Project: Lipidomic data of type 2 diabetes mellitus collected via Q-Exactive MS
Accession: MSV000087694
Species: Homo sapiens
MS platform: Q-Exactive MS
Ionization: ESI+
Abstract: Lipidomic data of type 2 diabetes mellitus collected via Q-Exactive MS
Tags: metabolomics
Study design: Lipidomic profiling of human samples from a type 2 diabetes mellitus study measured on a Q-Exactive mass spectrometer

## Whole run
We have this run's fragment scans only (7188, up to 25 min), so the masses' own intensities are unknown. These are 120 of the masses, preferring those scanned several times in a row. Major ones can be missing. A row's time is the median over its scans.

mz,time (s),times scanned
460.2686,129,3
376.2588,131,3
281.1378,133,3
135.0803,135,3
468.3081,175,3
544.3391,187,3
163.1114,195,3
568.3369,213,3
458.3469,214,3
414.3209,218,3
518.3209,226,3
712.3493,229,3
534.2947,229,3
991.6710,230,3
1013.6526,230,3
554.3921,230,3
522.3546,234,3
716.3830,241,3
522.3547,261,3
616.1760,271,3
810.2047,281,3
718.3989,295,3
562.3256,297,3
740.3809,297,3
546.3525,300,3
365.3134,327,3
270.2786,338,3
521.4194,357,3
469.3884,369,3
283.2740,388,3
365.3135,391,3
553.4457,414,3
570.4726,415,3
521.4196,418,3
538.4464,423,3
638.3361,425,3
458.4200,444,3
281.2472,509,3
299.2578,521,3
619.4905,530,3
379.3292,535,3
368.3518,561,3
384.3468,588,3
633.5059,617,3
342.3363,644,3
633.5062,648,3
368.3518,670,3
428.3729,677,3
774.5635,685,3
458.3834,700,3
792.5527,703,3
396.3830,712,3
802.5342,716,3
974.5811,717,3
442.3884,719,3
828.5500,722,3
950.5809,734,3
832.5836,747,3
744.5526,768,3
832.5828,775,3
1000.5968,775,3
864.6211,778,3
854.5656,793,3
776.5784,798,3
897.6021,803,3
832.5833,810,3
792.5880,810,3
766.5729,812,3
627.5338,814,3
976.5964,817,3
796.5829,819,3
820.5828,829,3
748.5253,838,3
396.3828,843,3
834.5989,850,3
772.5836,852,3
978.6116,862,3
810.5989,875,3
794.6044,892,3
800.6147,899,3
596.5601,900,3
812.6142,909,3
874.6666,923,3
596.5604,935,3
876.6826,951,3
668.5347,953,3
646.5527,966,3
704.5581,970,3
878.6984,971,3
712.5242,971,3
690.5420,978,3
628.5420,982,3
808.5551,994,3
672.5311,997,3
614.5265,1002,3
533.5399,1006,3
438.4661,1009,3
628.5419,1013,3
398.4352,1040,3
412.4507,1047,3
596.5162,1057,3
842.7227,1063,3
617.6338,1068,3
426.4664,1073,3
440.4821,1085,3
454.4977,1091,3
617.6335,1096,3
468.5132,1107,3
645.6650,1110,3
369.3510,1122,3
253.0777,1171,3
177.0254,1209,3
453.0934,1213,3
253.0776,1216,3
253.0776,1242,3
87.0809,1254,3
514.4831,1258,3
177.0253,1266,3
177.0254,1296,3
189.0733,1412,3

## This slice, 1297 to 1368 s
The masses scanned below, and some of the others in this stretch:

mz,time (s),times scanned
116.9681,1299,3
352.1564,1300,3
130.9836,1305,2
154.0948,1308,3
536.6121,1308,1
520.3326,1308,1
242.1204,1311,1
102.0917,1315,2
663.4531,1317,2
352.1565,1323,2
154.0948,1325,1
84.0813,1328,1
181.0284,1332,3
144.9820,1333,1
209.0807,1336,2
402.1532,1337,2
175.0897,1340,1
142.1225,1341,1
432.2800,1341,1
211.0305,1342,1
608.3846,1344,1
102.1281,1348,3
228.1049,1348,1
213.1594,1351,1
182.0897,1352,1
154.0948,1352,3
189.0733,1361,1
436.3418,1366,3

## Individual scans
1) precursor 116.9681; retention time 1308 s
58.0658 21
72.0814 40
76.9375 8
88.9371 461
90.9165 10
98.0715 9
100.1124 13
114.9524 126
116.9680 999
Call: Likely inorganic or metal-containing ion.

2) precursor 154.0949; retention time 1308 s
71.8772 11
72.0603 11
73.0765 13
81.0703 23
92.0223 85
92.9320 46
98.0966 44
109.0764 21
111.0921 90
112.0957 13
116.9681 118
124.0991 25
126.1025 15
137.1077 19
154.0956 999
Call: Composition C5H13N3NaO+; not identified further. Another ion of the same compound would help confirm this.

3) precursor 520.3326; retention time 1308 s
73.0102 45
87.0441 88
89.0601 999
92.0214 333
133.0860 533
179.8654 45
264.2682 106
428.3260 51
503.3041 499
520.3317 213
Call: Tentatively undecaethylene glycol, OCCOCCOCCOCCOCCOCCOCCOCCOCCOCCOCCO (C22H46O12, [M+NH4]+). Likely class: Organooxygen compounds.
Candidates for C22H46O12 [M+NH4]+, with the chance of each: undecaethylene glycol, OCCOCCOCCOCCOCCOCCOCCOCCOCCOCCOCCO 60%; something else 40%
Fragment ions: 87.0441 C4H7O2+; 89.0601 C4H9O2+; 133.0860 C6H13O3+; 264.2682 C18H34N+; 520.3317 precursor

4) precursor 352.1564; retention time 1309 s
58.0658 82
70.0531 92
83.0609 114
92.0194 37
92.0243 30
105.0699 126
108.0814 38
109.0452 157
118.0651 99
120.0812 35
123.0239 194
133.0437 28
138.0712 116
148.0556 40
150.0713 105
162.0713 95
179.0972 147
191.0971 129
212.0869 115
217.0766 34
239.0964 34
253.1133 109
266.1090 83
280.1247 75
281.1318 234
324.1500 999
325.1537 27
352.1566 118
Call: Low-mass fragments fit 118.0651 C8H8N+, 105.0699 C8H9+, 83.0609 C4H7N2+. Formula: undetermined. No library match.

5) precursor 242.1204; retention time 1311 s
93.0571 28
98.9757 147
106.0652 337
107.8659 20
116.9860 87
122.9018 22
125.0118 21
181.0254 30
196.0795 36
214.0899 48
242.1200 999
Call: Tentative composition C12H20NO2S+. This spectrum alone may not be enough to confirm it.
Fragment ions: 106.0652 C7H8N+; 196.0795 C10H14NOS+; 214.0899 C10H16NO2S+; 242.1200 precursor

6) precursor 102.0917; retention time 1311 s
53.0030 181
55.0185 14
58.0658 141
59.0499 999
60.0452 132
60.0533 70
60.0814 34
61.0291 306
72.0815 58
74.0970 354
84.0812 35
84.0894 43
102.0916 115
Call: Tentative composition C5H12NO+.
Fragment ions: 58.0658 C3H8N+; 59.0499 C3H7O+; 60.0452 C2H6NO+; 72.0815 C4H10N+; 74.0970 C4H12N+; 102.0916 precursor

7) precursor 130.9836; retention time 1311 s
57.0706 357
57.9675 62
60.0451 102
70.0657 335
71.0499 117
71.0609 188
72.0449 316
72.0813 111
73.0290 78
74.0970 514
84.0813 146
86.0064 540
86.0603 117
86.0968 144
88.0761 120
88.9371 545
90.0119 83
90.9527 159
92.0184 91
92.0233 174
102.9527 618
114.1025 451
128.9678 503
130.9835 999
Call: Precursor loses C2H4 to 102.9527, C3H6 to 88.9371. Formula: undetermined. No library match.

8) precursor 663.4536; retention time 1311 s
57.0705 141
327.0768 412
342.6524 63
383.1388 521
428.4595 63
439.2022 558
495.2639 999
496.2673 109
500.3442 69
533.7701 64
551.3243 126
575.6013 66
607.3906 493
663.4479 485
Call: Composition C42H64O4P+; not identified further. This scan alone may not settle the call.

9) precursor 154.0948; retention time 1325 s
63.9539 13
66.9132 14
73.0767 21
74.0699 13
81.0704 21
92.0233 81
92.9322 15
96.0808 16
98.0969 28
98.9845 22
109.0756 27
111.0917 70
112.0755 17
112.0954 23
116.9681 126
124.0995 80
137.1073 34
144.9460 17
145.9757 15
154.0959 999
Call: Composition C5H13N3NaO+; not identified further. Another ion of the same compound would help confirm this.

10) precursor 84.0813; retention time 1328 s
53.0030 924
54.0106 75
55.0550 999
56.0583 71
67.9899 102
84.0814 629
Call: Tentative composition C5H10N+.

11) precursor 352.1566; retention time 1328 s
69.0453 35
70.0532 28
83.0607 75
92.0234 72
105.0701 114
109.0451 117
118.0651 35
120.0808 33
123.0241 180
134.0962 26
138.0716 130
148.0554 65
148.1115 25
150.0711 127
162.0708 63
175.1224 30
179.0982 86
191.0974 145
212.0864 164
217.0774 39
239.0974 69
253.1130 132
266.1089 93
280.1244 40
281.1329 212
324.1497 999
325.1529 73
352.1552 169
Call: Low-mass fragments fit 105.0701 C8H9+, 83.0607 C4H7N2+. Formula: undetermined. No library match.

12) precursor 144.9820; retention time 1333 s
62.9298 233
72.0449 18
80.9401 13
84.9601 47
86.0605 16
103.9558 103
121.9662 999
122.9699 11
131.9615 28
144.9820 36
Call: Likely inorganic or metal-containing ion.

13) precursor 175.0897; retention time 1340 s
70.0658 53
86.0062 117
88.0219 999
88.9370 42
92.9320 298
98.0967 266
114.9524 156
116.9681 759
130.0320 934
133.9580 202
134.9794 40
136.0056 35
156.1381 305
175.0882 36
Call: Ion C7H15N2OS+, likely [M+H]+ of C7H14N2OS; structure open.
Candidates for C7H14N2OS [M+H]+, with the chance of each: N,N-dimethylmorpholine-4-carbothioamide, CN(C)C(=S)N1CCOCC1 39%; something else 61%
Fragment ions: 70.0658 C4H8N+; 86.0062 C3H4NS+; 88.0219 C3H6NS+; 98.0967 C6H12N+; 130.0320 C5H8NOS+; 175.0882 precursor

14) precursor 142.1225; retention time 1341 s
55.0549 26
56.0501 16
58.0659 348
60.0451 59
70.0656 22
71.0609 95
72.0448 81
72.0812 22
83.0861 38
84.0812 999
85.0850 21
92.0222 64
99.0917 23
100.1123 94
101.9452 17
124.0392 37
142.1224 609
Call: Ion C8H16NO+, likely [M+H]+ of C8H15NO; structure open.
Fragment ions: 58.0659 C3H8N+; 60.0451 C2H6NO+; 72.0448 C3H6NO+; 84.0812 C5H10N+; 100.1123 C6H14N+; 142.1224 precursor

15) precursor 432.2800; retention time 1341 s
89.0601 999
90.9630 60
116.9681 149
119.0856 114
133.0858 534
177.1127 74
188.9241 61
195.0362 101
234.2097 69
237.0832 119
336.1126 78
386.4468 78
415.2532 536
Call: Tentatively Nonaethylene glycol, OCCOCCOCCOCCOCCOCCOCCOCCOCCO (C18H38O10, [M+NH4]+).
Candidates for C18H38O10 [M+NH4]+, with the chance of each: Nonaethylene glycol, OCCOCCOCCOCCOCCOCCOCCOCCOCCO 55%; something else 45%
Fragment ions: 89.0601 C4H9O2+; 119.0856 C9H11+; 133.0858 C6H13O3+; 177.1127 C8H17O4+

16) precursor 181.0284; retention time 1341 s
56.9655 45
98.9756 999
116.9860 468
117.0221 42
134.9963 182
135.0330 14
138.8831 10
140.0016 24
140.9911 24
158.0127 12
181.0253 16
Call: Likely inorganic or metal-containing ion.

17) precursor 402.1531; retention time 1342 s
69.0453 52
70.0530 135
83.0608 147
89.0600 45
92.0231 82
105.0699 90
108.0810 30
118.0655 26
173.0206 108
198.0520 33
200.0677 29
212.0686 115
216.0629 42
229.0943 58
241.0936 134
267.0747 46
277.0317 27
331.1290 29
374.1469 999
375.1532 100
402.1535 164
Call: Low-mass fragments fit 105.0699 C8H9+, 83.0608 C4H7N2+, 69.0453 C3H5N2+. Formula: undetermined. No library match.

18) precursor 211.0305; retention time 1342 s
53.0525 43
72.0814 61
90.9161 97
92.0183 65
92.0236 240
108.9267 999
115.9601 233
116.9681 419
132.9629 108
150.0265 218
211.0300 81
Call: Likely inorganic or metal-containing ion.

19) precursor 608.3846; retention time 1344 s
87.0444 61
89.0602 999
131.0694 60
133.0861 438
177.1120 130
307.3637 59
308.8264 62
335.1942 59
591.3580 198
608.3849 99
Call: Tentatively HO-PEG13-OH, OCCOCCOCCOCCOCCOCCOCCOCCOCCOCCOCCOCCOCCO (C26H54O14, [M+NH4]+). Likely class: Organooxygen compounds.
Candidates for C26H54O14 [M+NH4]+, with the chance of each: HO-PEG13-OH, OCCOCCOCCOCCOCCOCCOCCOCCOCCOCCOCCOCCOCCO 70%; something else 30%
Fragment ions: 87.0444 C4H7O2+; 89.0602 C4H9O2+; 133.0861 C6H13O3+; 177.1120 C8H17O4+; 591.3580 C26H55O14+; 608.3849 precursor

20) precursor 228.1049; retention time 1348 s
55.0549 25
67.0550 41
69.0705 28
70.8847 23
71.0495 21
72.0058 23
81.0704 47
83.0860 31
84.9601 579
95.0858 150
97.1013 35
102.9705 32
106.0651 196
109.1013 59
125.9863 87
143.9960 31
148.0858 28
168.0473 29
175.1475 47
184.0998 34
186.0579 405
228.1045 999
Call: Precursor loses C3H6 to 186.0579. Low-mass fragments fit 109.1013 C8H13+, 106.0651 C7H8N+, 97.1013 C7H13+, 95.0858 C7H11+, 83.0860 C6H11+, 81.0704 C6H9+. Formula: undetermined. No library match.

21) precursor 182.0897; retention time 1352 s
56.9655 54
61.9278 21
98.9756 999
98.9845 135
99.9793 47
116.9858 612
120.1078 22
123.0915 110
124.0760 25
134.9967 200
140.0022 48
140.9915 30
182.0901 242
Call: Tentative composition C6H13N3NaO2+. Another ion of the same compound would help confirm this. Some main peaks are unassigned, so the spectrum may be mixed.

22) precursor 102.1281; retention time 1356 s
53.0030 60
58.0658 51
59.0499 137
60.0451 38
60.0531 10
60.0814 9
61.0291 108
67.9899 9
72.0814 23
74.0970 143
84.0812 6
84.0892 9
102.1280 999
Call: Tentative composition C6H16N+.

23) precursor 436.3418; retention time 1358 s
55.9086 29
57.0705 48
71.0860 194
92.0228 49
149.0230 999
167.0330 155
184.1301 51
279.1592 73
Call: Ion C26H46NO4+, likely [M+NH4]+ of C26H42O4; structure open. Likely class: Benzene and substituted derivatives.
Candidates for C26H42O4 [M+NH4]+, with the chance of each: Dinonyl phthalate, CCCCCCCCCOC(=O)c1ccccc1C(=O)OCCCCCCCCC 11%; Octyl decyl phthalate, CCCCCCCCCCOC(=O)c1ccccc1C(=O)OCCCCCCCC 5%; 1-O-heptyl 2-O-undecyl benzene-1,2-dicarboxylate, CCCCCCCCCCCOC(=O)c1ccccc1C(=O)OCCCCCCC 4%; bis(2-ethylheptyl) benzene-1,2-dicarboxylate, CCCCCC(CC)COC(=O)c1ccccc1C(=O)OCC(CC)CCCCC 3%; something else 77%
Fragment ions: 57.0705 C4H9+; 71.0860 C5H11+; 149.0230 C8H5O3+; 279.1592 C16H23O4+

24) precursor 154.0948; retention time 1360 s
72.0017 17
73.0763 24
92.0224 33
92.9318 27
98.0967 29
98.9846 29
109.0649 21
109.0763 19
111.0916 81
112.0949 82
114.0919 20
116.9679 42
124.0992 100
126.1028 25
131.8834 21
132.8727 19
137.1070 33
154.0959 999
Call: Low-mass fragments fit 73.0763 C3H9N2+. Formula: undetermined. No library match.

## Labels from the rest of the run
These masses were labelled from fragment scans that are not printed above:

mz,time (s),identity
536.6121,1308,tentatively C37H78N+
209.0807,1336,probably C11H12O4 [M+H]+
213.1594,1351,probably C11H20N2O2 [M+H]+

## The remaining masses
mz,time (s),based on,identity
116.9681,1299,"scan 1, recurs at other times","probably an inorganic or metal-containing ion (perhaps background, or a peak's tail)"
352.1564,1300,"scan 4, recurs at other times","unknown (perhaps background, or a peak's tail)"
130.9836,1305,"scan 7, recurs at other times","unknown (perhaps background, or a peak's tail)"
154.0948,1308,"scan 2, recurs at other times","probably C5H13N3NaO+ (perhaps background, or a peak's tail)"
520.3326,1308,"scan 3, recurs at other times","tentatively undecaethylene glycol, C22H46O12 [M+NH4]+, usually a lab contaminant (perhaps background, or a peak's tail)"
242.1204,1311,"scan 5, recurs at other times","tentatively C12H20NO2S+ (perhaps background, or a peak's tail)"
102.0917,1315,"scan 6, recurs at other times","tentatively C5H12NO+ (perhaps background, or a peak's tail)"
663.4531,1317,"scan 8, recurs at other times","probably C42H64O4P+ (perhaps background, or a peak's tail)"
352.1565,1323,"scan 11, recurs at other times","unknown (perhaps background, or a peak's tail)"
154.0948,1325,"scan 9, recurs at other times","probably C5H13N3NaO+ (perhaps background, or a peak's tail)"
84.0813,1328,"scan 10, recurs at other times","tentatively C5H10N+ (perhaps background, or a peak's tail)"
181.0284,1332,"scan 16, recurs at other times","probably an inorganic or metal-containing ion (perhaps background, or a peak's tail)"
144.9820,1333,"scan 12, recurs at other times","probably an inorganic or metal-containing ion (perhaps background, or a peak's tail)"
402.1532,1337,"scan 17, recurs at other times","unknown (perhaps background, or a peak's tail)"
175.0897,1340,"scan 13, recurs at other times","probably C7H14N2OS [M+H]+ (perhaps background, or a peak's tail)"
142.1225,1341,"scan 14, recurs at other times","probably C8H15NO [M+H]+ (perhaps background, or a peak's tail)"
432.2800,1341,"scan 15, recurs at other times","tentatively Nonaethylene glycol, C18H38O10 [M+NH4]+, usually a lab contaminant (perhaps background, or a peak's tail)"
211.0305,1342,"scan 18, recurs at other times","probably an inorganic or metal-containing ion (perhaps background, or a peak's tail)"
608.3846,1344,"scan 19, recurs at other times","tentatively HO-PEG13-OH, C26H54O14 [M+NH4]+, usually a lab contaminant (perhaps background, or a peak's tail)"
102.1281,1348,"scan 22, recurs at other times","tentatively C6H16N+ (perhaps background, or a peak's tail)"
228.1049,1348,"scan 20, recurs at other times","unknown (perhaps background, or a peak's tail)"
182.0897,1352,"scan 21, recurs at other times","tentatively C6H13N3NaO2+ (the spectrum may be mixed) (perhaps background, or a peak's tail)"
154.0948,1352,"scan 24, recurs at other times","unknown (perhaps background, or a peak's tail)"
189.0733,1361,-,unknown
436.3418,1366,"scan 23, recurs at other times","probably C26H42O4 [M+NH4]+ (perhaps background, or a peak's tail)"